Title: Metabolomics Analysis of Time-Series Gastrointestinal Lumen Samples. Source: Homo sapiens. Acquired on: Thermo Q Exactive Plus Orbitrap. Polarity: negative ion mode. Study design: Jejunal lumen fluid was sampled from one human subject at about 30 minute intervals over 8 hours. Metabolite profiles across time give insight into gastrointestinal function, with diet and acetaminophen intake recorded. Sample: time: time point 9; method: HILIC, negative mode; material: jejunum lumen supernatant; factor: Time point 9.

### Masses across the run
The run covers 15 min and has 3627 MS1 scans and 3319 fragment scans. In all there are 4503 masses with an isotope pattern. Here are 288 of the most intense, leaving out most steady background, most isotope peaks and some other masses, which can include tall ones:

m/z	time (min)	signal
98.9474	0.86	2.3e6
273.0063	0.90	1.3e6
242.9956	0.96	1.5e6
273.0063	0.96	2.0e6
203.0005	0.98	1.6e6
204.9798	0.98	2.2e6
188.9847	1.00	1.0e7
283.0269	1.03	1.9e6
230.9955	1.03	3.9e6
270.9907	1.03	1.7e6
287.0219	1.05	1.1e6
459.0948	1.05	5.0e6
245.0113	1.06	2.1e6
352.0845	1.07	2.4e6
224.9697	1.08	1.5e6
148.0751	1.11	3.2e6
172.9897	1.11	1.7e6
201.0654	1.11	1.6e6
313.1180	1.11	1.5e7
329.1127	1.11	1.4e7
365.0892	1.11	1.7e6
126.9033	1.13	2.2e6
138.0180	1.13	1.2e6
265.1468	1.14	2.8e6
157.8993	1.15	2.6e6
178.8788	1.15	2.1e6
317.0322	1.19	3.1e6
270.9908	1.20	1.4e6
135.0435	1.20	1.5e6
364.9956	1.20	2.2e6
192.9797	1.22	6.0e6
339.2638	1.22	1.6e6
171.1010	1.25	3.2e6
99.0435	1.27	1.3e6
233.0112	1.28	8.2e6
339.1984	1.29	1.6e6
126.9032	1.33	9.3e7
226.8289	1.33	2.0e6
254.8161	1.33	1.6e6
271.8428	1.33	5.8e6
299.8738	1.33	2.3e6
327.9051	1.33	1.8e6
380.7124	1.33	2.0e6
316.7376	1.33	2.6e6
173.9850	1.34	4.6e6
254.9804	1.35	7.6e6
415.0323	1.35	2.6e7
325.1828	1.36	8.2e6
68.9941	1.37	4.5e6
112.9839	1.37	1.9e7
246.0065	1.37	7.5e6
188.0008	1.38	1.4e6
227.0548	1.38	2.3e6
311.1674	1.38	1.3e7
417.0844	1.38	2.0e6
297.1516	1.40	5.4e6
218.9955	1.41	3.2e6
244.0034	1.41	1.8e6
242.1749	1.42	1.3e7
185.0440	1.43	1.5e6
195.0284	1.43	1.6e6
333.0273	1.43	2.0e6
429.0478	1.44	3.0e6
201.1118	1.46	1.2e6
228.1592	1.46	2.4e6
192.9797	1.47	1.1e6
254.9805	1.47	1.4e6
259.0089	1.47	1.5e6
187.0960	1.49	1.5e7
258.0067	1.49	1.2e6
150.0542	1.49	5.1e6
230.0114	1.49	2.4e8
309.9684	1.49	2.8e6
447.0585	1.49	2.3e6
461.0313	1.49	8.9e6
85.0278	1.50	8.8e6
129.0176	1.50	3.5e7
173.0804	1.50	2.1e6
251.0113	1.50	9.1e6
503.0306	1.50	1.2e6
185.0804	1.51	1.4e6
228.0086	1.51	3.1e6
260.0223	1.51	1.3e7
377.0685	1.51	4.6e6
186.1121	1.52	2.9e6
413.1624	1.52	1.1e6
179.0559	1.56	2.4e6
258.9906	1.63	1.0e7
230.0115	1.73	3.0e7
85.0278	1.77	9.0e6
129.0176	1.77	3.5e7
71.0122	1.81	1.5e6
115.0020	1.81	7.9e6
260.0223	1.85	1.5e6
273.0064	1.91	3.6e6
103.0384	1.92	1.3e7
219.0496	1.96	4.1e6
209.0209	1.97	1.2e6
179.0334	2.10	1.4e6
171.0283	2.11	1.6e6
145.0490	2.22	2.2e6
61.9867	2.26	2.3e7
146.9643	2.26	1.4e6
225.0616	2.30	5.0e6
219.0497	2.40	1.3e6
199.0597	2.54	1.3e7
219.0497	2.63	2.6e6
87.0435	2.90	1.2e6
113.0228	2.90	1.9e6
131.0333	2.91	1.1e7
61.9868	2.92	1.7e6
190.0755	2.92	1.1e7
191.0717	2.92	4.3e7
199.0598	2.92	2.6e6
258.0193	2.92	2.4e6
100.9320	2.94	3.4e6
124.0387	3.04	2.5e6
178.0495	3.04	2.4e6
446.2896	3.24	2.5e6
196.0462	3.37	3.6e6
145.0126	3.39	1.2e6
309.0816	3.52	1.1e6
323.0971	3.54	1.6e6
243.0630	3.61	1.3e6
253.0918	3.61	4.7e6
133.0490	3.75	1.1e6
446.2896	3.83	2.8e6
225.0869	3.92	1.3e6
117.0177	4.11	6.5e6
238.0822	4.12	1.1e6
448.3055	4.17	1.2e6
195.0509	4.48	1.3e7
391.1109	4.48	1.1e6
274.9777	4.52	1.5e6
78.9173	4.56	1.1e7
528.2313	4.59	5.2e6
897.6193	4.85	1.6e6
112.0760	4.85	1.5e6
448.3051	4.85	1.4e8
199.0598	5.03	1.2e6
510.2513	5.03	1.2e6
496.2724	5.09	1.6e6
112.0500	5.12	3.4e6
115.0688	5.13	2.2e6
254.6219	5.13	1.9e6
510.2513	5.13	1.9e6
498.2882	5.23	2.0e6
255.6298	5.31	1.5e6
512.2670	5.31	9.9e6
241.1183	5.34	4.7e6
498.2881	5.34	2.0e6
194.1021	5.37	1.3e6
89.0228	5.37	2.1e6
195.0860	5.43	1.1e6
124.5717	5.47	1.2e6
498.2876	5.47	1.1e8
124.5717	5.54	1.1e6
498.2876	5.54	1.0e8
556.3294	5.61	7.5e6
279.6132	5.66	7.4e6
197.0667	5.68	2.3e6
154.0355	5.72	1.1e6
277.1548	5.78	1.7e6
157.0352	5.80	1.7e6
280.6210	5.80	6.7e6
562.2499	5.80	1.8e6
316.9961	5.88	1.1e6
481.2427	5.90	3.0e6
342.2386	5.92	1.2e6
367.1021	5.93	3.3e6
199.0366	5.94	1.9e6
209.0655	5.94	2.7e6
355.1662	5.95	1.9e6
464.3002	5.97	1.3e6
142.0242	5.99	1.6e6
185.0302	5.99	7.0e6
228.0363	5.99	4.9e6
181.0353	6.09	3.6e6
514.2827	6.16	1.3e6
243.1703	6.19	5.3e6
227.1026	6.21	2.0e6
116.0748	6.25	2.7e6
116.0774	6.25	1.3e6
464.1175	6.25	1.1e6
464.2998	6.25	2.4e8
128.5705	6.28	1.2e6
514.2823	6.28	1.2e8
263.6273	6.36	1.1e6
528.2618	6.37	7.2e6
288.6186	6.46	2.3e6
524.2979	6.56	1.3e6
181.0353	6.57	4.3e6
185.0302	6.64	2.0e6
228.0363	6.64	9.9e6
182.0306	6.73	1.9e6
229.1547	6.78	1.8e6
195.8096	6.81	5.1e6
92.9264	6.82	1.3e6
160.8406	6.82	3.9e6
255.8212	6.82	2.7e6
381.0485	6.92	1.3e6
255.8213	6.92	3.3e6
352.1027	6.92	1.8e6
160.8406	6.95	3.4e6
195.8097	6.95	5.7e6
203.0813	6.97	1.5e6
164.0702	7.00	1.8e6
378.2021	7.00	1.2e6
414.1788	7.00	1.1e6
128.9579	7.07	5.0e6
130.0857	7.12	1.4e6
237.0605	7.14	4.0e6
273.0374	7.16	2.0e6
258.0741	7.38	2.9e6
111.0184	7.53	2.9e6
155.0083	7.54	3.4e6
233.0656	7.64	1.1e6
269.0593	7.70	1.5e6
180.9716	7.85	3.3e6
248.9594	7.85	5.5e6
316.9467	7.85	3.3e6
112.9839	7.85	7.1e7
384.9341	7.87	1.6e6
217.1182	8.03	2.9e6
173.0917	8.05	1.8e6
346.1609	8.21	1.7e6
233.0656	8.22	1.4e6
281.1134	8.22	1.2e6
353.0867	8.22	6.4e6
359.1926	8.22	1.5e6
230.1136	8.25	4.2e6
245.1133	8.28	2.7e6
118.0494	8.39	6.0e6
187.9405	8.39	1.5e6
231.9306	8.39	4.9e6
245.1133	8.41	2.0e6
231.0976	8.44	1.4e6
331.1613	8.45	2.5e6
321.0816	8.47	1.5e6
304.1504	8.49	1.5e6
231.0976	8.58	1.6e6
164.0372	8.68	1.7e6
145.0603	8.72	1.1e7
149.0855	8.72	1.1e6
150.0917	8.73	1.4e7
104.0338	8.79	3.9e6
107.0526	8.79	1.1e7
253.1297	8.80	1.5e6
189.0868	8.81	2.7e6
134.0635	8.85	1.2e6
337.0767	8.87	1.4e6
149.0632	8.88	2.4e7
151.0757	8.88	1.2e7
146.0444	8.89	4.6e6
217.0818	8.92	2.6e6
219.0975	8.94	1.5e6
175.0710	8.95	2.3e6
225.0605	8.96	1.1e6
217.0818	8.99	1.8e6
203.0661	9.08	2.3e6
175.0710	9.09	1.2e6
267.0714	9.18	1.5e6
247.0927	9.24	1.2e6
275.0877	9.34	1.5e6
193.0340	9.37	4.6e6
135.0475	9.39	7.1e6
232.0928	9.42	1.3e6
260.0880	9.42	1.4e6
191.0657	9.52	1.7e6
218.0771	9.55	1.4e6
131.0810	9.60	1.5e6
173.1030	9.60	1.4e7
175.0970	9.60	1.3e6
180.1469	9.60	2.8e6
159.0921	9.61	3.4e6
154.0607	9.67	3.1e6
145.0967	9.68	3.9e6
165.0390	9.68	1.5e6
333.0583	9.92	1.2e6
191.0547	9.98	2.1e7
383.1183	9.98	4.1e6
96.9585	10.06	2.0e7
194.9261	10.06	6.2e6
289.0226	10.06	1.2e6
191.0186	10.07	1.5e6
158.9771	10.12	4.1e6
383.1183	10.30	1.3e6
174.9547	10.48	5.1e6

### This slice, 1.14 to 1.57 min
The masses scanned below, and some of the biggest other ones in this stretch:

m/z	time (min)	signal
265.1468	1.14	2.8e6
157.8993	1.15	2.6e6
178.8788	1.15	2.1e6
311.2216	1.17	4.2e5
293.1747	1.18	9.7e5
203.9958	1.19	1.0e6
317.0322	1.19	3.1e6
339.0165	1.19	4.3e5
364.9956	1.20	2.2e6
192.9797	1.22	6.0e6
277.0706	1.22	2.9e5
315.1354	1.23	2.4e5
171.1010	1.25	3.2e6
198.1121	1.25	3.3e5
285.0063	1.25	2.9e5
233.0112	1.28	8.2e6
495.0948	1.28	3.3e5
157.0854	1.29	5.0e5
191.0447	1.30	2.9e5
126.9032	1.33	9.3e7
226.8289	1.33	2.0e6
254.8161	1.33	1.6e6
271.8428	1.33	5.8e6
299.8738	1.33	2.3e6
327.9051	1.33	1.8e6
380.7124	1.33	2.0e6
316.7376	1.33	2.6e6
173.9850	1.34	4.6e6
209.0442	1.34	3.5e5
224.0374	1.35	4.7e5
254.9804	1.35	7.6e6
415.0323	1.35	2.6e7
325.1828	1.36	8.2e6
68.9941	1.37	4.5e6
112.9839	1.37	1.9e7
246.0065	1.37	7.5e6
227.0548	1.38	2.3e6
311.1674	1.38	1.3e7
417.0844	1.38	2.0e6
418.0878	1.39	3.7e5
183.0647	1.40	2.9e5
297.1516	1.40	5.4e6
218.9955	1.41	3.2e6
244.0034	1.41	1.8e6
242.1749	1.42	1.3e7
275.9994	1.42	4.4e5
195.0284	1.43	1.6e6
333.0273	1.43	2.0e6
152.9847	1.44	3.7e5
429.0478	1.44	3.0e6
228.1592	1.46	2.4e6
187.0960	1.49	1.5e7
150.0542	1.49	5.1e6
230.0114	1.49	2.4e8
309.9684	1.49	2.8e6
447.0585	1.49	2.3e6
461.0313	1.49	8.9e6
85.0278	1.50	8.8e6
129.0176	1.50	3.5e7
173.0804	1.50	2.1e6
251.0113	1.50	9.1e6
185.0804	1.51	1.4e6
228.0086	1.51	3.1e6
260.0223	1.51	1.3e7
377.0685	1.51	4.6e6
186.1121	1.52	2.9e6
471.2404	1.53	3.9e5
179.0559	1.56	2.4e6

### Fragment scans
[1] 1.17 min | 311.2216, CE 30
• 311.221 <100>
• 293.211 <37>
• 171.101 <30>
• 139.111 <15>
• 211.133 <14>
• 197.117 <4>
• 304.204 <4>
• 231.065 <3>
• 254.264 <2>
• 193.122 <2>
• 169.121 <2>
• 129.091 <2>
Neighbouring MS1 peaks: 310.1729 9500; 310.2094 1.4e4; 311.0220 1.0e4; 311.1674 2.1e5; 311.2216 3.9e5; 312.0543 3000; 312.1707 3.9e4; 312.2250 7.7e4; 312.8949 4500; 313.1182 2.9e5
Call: Composition C18H31O4-; not identified further.
Fragment ions:
- m/z 311.221 C18H31O4- (precursor)
- m/z 293.211 C18H29O3- (loss of H2O)
- m/z 211.133 C12H19O3-
- m/z 197.117 C11H17O3-
- m/z 193.122 C12H17O2-
- m/z 171.101 C9H15O3-
- m/z 169.121 C10H17O2-
- m/z 139.111 C9H15O-
- m/z 129.091 C7H13O2-

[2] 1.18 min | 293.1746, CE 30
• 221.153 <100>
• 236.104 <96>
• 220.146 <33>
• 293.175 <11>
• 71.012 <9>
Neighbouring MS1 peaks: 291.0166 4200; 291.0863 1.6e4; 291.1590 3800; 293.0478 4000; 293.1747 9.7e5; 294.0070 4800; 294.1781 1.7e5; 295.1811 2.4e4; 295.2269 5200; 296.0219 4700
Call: Ion C17H25O4-, likely [M-H]- of C17H26O4; structure open.
Fragment ions:
- m/z 293.175 C17H25O4- (precursor)
- m/z 236.104 C13H16O4-•
- m/z 221.153 C14H21O2- (loss of C3H4O2)
- m/z 220.146 C14H20O2-•
- m/z 71.012 C3H3O2-
Ranked candidates for C17H26O4 [M-H]-:
- CC(C)(C)C1=CC(O)(CCC(=O)O)C=C(C(C)(C)C)C1=O: 0.37
- CCOC(=O)C1=CC(O)(C(C)(C)C)C(=O)C(C(C)(C)C)=C1: 0.04
- (3,5-ditert-butyl-4-hydroxyphenyl) 3-hydroxypropanoate, CC(C)(C)c1cc(OC(=O)CCO)cc(C(C)(C)C)c1O: 0.04
- something else: 0.55

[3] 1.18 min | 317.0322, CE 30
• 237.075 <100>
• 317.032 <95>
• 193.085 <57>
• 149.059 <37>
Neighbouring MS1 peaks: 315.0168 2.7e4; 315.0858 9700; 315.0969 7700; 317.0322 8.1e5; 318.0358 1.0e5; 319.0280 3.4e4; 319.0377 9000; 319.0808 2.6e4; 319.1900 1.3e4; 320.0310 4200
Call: Ion C12H13O8S-, likely [M-H]- of C12H14O8S; structure open.
Fragment ions:
- m/z 317.032 C12H13O8S- (precursor)
- m/z 237.075 C12H13O5- (loss of SO3)
- m/z 193.085 C11H13O3-
- m/z 149.059 C9H9O2-

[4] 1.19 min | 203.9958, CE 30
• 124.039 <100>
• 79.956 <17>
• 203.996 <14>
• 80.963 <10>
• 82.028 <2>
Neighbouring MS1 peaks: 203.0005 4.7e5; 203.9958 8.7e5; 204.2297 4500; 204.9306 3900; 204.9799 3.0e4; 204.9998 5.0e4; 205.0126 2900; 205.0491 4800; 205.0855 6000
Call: Ion C6H6NO5S-, likely [M-H]- of C6H7NO5S; structure open. Class: Organic sulfuric acids and derivatives.
Fragment ions:
- m/z 203.996 C6H6NO5S- (precursor)
- m/z 124.039 C6H6NO2- (loss of SO3)
- m/z 80.963 HO3S-
Ranked candidates for C6H7NO5S [M-H]-:
- (3-amino-5-hydroxyphenyl) hydrogen sulfate, Nc1cc(O)cc(OS(=O)(=O)O)c1: 0.10
- something else: 0.90

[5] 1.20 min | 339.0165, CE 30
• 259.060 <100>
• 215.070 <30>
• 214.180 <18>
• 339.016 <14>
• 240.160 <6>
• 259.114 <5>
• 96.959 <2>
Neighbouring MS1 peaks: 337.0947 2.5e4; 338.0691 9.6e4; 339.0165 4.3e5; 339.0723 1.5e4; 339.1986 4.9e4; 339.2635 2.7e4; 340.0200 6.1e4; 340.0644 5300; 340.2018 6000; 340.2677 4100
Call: Ion C14H11O8S-, likely [M-H]- of C14H12O8S; structure open.
Fragment ions:
- m/z 339.016 C14H11O8S- (precursor)
- m/z 259.060 C14H11O5- (loss of SO3)
- m/z 215.070 C13H11O3-
Ranked candidates for C14H12O8S [M-H]-:
- CC1Cc2cc3cc(OS(=O)(=O)O)cc(O)c3c(O)c2C(=O)O1 (in silico): 0.09
- CC(=O)c1c(C)cc2cc(C(=O)O)cc(OS(=O)(=O)O)c2c1O (in silico): 0.04
- CC1Cc2cc3cc(O)cc(OS(=O)(=O)O)c3c(O)c2C(=O)O1 (in silico): 0.04
- something else: 0.83

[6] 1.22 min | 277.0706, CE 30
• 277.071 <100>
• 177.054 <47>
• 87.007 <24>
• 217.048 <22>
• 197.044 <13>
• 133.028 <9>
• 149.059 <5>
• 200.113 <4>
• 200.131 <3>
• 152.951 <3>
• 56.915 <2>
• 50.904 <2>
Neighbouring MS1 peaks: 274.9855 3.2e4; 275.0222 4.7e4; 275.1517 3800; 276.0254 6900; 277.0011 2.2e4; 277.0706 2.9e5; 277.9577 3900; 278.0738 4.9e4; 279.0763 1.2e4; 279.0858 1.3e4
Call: Composition C14H13O6-; not identified further.
Fragment ions:
- m/z 277.071 C14H13O6- (precursor)
- m/z 217.048 C12H9O4- (loss of C2H4O2)
- m/z 197.044 C9H9O5- (loss of C5H4O)
- m/z 177.054 C10H9O3-
- m/z 149.059 C9H9O2-
- m/z 133.028 C8H5O2-
- m/z 87.007 C3H3O3-

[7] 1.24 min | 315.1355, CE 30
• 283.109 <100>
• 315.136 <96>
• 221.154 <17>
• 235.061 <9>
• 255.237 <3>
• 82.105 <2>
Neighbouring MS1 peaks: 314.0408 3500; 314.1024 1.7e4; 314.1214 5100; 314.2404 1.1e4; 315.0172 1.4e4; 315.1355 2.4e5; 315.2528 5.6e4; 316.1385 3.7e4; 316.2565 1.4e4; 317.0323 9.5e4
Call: Neutral losses: CH4O to 283.109. Ranked ion formulas (unconfirmed): C15H24O5P- 0.68. If right, neutral C15H25O5P, [M-H]-. If C15H24O5P-: peaks explained: 283.109 C14H20O4P-, 221.154 C14H21O2-.

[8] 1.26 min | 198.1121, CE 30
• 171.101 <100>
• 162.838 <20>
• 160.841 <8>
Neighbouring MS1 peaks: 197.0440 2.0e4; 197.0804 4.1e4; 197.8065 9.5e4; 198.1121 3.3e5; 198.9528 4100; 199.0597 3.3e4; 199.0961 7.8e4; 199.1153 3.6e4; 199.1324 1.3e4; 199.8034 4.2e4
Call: Best ion formula, uncertain: C10H16NO3-.
Fragment ions:
- m/z 171.101 C9H15O3- (loss of HCN)

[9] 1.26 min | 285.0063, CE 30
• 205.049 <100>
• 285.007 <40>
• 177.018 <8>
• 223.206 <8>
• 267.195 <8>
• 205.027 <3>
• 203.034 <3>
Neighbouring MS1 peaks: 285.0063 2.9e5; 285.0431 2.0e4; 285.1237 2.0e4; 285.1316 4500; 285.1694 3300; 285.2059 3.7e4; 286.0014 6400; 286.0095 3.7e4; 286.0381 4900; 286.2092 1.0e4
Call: Ion C11H9O7S-, likely [M-H]- of C11H10O7S; structure open.
Fragment ions:
- m/z 285.007 C11H9O7S- (precursor)
- m/z 205.049 C11H9O4- (loss of SO3)
- m/z 177.018 C9H5O4-

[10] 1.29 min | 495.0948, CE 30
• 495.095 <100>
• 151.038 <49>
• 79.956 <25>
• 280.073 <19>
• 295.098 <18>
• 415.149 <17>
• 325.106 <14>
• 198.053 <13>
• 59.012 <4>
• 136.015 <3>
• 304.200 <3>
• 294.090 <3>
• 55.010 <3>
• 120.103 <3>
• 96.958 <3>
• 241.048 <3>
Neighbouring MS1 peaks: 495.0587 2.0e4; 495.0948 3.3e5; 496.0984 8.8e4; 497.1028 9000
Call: Ion C22H23O11S-, likely [M-H]- of C22H24O11S; structure open.
Fragment ions:
- m/z 495.095 C22H23O11S- (precursor)
- m/z 295.098 C15H19O4S-
- m/z 280.073 C14H16O4S-•
- m/z 241.048 C14H9O4-
- m/z 198.053 C9H10O5-•
- m/z 151.038 C8H7O3-
- m/z 96.958 HO4S-
Ranked candidates for C22H24O11S [M-H]-:
- COc1cc(C2OCC3(OC(C)=O)C(c4ccc(OS(=O)(=O)O)c(OC)c4)OCC23)ccc1O (in silico): 0.11
- COc1cc(C2OCC3C(c4ccc(OS(=O)(=O)O)c(OC)c4)OCC23OC(C)=O)ccc1O (in silico): 0.04
- something else: 0.85

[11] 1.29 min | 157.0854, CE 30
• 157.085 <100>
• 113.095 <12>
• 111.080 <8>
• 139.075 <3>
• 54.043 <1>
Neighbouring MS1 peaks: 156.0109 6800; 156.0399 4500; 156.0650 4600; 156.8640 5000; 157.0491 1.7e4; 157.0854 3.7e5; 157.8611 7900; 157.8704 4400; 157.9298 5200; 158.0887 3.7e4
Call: Composition C8H13O3-; not identified further.
Fragment ions:
- m/z 157.085 C8H13O3- (precursor)
- m/z 139.075 C8H11O2- (loss of H2O)
- m/z 113.095 C7H13O- (loss of CO2)
- m/z 111.080 C7H11O- (loss of CH2O2)

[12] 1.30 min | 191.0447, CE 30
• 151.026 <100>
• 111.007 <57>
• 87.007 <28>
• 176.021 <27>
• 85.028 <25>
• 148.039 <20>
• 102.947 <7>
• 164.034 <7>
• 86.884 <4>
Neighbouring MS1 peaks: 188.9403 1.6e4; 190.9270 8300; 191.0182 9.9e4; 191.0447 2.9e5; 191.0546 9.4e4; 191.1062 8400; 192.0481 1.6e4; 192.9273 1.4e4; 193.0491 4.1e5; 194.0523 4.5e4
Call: Neutral losses: HNCO to 148.039. Ranked ion formulas (unconfirmed): C9H7N2O3- 0.78. If right, neutral C9H8N2O3, [M-H]-. If C9H7N2O3-: assigned ions: 164.034 C8H6NO3-, 148.039 C8H6NO2-, 111.007 C5H3O3-, 87.007 C3H3O3-.

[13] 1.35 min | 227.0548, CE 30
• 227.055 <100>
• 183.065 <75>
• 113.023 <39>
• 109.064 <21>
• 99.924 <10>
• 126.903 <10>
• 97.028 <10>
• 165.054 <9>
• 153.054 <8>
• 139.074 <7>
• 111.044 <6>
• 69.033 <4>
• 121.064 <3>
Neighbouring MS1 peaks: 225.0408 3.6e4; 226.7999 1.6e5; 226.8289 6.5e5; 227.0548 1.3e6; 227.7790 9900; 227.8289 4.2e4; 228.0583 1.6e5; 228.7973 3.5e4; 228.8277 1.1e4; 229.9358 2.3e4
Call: Composition C10H11O6-; not identified further.
Fragment ions:
- m/z 227.055 C10H11O6- (precursor)
- m/z 183.065 C9H11O4- (loss of CO2)
- m/z 165.054 C9H9O3- (loss of CH2O3)
- m/z 153.054 C8H9O3- (loss of C2H2O3)
- m/z 139.074 C8H11O2- (loss of C2O4)
- m/z 113.023 C5H5O3-
- m/z 111.044 C6H7O2-
- m/z 109.064 C7H9O-
- m/z 97.028 C5H5O2-

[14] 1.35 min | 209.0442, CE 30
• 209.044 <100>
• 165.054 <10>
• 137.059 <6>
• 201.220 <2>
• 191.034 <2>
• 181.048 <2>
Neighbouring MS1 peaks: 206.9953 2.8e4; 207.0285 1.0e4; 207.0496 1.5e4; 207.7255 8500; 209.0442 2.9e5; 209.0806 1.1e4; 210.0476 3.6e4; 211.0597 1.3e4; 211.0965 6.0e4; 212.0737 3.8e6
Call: Ion C10H9O5-, likely [M-H]- of C10H10O5; structure open.
Fragment ions:
- m/z 209.044 C10H9O5- (precursor)
- m/z 191.034 C10H7O4- (loss of H2O)
- m/z 181.048 C9H9O4- (loss of CO)
- m/z 165.054 C9H9O3- (loss of CO2)
- m/z 137.059 C8H9O2- (loss of C2O3)

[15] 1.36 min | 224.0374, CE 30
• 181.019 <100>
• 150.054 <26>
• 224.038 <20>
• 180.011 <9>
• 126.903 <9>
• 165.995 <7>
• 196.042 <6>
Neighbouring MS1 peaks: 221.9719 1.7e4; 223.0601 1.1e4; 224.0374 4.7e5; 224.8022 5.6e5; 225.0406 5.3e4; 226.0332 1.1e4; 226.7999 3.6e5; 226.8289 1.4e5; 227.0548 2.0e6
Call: Formula C10H11NO3S ([M-H]-), rings plus double bonds: 6. No structure assigned.
Fragment ions:
- m/z 224.038 C10H10NO3S- (precursor)
- m/z 196.042 C9H10NO2S- (loss of CO)
- m/z 181.019 C8H7NO2S-•
- m/z 180.011 C8H6NO2S- (loss of C2H4O)
- m/z 165.995 C7H4NO2S- (loss of C3H6O)
- m/z 150.054 C8H8NO2- (loss of C2H2OS)

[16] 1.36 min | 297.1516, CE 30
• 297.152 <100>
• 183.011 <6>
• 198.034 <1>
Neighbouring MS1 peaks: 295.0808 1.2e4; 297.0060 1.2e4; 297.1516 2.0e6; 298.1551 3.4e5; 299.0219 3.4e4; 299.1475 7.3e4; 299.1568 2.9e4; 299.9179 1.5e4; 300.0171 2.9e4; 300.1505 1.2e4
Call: Ion C16H25O3S-, likely [M-H]- of C16H26O3S; structure open. Class: Benzene and substituted derivatives.
Fragment ions:
- m/z 297.152 C16H25O3S- (precursor)
- m/z 183.011 C8H7O3S-
Ranked candidates for C16H26O3S [M-H]-:
- 4-decan-3-ylbenzenesulfonic acid, CCCCCCCC(CC)c1ccc(S(=O)(=O)O)cc1: 0.19
- 4-decan-2-ylbenzenesulfonic acid, CCCCCCCCC(C)c1ccc(S(=O)(=O)O)cc1: 0.07
- 4-decylbenzenesulfonic acid, CCCCCCCCCCc1ccc(S(=O)(=O)O)cc1: 0.05
- 4-decan-5-ylbenzenesulfonic acid, CCCCCC(CCCC)c1ccc(S(=O)(=O)O)cc1: 0.04
- C10-LAS, CCCCCCC(CCC)c1ccc(S(=O)(=O)O)cc1: 0.04
- something else: 0.61

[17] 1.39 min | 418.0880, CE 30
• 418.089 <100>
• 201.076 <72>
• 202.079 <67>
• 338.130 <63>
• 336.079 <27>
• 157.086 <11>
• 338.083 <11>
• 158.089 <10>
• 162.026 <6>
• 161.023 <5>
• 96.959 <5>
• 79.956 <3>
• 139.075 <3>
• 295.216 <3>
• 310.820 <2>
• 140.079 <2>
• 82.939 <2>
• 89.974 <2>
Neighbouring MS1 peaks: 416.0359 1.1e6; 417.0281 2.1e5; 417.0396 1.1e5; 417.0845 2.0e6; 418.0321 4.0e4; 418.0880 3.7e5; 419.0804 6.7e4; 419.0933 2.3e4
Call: Neutral losses: SO3 to 338.130. Ranked ion formulas (unconfirmed): C16H18F2N3O6S- 0.08.

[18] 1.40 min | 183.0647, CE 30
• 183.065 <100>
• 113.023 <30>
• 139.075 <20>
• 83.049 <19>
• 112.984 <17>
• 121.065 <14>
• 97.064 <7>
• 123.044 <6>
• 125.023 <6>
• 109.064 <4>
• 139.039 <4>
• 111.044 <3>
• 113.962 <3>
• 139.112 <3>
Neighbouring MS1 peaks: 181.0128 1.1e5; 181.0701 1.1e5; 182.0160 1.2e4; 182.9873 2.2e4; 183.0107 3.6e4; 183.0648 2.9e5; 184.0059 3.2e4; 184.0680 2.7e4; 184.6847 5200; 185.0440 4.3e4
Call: Composition C9H11O4-; not identified further.
Fragment ions:
- m/z 183.065 C9H11O4- (precursor)
- m/z 139.075 C8H11O2- (loss of CO2)
- m/z 139.039 C7H7O3- (loss of C2H4O)
- m/z 125.023 C6H5O3- (loss of C3H6O)
- m/z 123.044 C7H7O2- (loss of C2H4O2)
- m/z 121.065 C8H9O- (loss of CH2O3)
- m/z 113.023 C5H5O3- (loss of C4H6O)
- m/z 111.044 C6H7O2- (loss of C3H4O2)
- m/z 109.064 C7H9O- (loss of C2H2O3)
- m/z 97.064 C6H9O- (loss of C3H2O3)
- m/z 83.049 C5H7O-

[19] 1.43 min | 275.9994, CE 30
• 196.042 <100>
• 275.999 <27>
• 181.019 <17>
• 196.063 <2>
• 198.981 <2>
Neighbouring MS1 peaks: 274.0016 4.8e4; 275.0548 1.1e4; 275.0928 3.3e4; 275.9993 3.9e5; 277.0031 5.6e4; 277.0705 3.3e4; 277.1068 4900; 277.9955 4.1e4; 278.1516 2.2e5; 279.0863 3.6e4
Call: Ion C9H10NO5S2-, likely [M-H]- of C9H11NO5S2; structure open.
Fragment ions:
- m/z 275.999 C9H10NO5S2- (precursor)
- m/z 196.042 C9H10NO2S- (loss of SO3)
- m/z 181.019 C8H7NO2S-•
Ranked candidates for C9H11NO5S2 [M-H]-:
- 3-(methylthio)acetaminophen sulfate, CSc1cc(NC(C)=O)ccc1OS(=O)(=O)O: 0.18
- something else: 0.82

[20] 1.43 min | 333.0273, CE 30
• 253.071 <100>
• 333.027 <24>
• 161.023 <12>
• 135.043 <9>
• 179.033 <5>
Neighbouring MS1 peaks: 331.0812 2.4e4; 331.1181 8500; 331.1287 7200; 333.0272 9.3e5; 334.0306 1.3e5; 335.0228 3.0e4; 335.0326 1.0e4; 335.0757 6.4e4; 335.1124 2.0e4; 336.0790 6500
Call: Ion C12H13O9S-, likely [M-H]- of C12H14O9S; structure open.
Fragment ions:
- m/z 333.027 C12H13O9S- (precursor)
- m/z 253.071 C12H13O6- (loss of SO3)
- m/z 179.033 C9H7O4-
- m/z 161.023 C9H5O3-
- m/z 135.043 C8H7O2-
Ranked candidates for C12H14O9S [M-H]-:
- O=C(C=Cc1ccc(O)c(O)c1)OCC(CO)OS(=O)(=O)O (in silico): 0.07
- O=C(C=Cc1ccc(O)c(O)c1)OCC(O)COS(=O)(=O)O (in silico): 0.05
- something else: 0.88

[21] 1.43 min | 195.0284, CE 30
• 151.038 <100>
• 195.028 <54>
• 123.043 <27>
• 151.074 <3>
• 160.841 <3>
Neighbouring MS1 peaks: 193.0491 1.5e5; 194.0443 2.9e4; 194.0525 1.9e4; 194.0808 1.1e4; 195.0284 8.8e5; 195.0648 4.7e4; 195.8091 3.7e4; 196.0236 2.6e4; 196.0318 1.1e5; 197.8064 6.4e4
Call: Ion C9H7O5-, likely [M-H]- of C9H8O5; structure open. Class: Benzene and substituted derivatives.
Fragment ions:
- m/z 195.028 C9H7O5- (precursor)
- m/z 151.038 C8H7O3- (loss of CO2)
- m/z 123.043 C7H7O2- (loss of C2O3)

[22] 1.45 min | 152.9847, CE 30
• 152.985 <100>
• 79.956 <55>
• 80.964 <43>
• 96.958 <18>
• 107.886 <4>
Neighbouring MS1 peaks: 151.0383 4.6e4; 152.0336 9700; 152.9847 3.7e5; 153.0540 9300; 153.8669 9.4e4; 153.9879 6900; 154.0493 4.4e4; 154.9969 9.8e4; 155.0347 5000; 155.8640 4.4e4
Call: Ion C3H5O5S-, likely [M-H]- of C3H6O5S; structure open.
Fragment ions:
- m/z 152.985 C3H5O5S- (precursor)
- m/z 96.958 HO4S- (loss of C3H4O)
- m/z 80.964 HO3S- (loss of C3H4O2)
Ranked candidates for C3H6O5S [M-H]-:
- 2-oxopropyl hydrogen sulfate, CC(=O)COS(=O)(=O)O: 0.15
- 2-hydroxy-1-oxopropane-1-sulfonic acid, CC(O)C(=O)S(=O)(=O)O: 0.14
- ethoxy(oxo)methanesulfonic acid, CCOC(=O)S(=O)(=O)O: 0.05
- oxiran-2-ylmethyl hydrogen sulfate, O=S(=O)(O)OCC1CO1: 0.04
- something else: 0.62

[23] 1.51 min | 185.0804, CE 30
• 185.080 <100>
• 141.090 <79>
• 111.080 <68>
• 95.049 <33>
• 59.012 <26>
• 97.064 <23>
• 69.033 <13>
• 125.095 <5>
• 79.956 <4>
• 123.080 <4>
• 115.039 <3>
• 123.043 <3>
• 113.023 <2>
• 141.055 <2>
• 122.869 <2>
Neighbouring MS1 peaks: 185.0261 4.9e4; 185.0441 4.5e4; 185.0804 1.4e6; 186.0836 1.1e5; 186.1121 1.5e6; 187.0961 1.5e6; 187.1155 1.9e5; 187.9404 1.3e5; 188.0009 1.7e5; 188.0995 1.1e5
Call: Neutral losses: CO2 to 141.090, C2H2O3 to 111.080. Ranked ion formulas (unconfirmed): C9H13O4- 0.81. If right, neutral C9H14O4, [M-H]-. If C9H13O4-: fragment formulas: 141.090 C8H13O2-, 123.080 C8H11O-, 111.080 C7H11O-, 97.064 C6H9O-, 95.049 C6H7O-, 69.033 C4H5O-, 59.012 C2H3O2-.

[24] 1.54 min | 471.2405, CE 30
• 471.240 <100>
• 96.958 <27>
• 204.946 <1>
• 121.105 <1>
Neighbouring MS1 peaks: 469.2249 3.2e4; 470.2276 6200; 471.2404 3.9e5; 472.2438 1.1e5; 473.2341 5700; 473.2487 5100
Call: Best ion formula, uncertain: C24H39O7S-. Class: Steroids and steroid derivatives.
Fragment ions:
- m/z 471.240 C24H39O7S- (precursor)
- m/z 96.958 HO4S-
Ranked candidates for C24H40O7S [M-H]-:
- Ursodeoxycholic acid 3-sulfate, CC(CCC(=O)O)C1CCC2C3C(O)CC4CC(OS(=O)(=O)O)CCC4(C)C3CCC12C: 0.25
- CC(CCCOS(=O)(=O)O)C1CCCC2C1C(O)CC1C2C(O)CC2CC(=O)CCC21C: 0.06
- Chenodeoxycholic acid sulfate, CC(CCC(=O)O)C1CCC2C3C(OS(=O)(=O)O)CC4CC(O)CCC4(C)C3CCC12C: 0.06
- CC(CCC(=O)O)C1CCC2C3CCC4CC(O)(OS(=O)(=O)O)CCC4(C)C3CCC12C: 0.05
- CC(CCC(=O)O)C1CCC2C3CCC4CC(OS(=O)(=O)O)CCC4(C)C3CC(O)C12C: 0.04
- something else: 0.54

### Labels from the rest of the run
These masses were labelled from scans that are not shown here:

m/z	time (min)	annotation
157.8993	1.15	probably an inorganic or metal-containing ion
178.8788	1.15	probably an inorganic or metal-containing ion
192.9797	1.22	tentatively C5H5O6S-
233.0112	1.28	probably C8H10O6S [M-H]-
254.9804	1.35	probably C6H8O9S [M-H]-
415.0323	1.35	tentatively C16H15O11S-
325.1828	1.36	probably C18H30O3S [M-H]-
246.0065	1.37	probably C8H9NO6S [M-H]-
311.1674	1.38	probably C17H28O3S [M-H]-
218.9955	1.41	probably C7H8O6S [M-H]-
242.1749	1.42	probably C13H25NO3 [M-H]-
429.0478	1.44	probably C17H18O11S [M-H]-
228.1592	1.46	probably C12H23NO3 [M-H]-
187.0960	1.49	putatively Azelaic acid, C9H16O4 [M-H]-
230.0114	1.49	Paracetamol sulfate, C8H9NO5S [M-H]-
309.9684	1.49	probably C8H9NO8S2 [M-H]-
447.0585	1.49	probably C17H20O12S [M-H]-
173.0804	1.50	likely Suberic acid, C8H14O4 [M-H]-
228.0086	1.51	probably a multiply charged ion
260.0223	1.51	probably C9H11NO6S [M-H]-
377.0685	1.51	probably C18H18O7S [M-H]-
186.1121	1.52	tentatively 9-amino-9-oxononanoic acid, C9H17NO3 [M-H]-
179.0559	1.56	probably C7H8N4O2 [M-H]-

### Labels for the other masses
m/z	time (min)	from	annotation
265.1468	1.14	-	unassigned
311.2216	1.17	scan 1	C18H31O4-
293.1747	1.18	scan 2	probably C17H26O4 [M-H]-
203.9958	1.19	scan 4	probably C6H7NO5S [M-H]-
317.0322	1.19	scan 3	probably C12H14O8S [M-H]-
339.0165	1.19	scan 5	probably C14H12O8S [M-H]-
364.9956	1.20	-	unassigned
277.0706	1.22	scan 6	C14H13O6-
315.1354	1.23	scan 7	unassigned
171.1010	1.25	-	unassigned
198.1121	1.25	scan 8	tentatively C10H16NO3-
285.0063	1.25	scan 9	probably C11H10O7S [M-H]-
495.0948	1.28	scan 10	probably C22H24O11S [M-H]-
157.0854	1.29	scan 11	C8H13O3-
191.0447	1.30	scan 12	unassigned
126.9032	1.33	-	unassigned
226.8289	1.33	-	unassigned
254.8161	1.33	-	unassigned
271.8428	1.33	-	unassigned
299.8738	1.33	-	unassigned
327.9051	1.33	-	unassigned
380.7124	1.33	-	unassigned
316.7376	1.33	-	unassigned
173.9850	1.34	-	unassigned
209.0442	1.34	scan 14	probably C10H10O5 [M-H]-
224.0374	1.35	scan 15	probably C10H11NO3S [M-H]-
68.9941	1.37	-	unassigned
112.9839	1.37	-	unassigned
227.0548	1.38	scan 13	C10H11O6-
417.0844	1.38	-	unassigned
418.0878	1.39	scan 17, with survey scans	probably an isotope peak of 417.0844
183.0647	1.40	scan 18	C9H11O4-
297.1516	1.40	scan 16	probably C16H26O3S [M-H]-
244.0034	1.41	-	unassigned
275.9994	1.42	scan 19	probably C9H11NO5S2 [M-H]-
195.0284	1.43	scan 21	probably C9H8O5 [M-H]-
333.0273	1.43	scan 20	probably C12H14O9S [M-H]-
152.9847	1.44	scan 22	probably C3H6O5S [M-H]-
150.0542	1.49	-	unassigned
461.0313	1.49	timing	probably [2M-H]- of the molecule that gives 230.0114 (Paracetamol sulfate)
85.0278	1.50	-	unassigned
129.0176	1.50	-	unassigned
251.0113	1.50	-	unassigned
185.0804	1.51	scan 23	unassigned
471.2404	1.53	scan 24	tentatively C24H39O7S-

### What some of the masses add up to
- At 1.49 min, 2 masses probably come from one molecule, Paracetamol sulfate (C8H9NO5S): 230.0114 [M-H]- and 461.0313 [2M-H]-.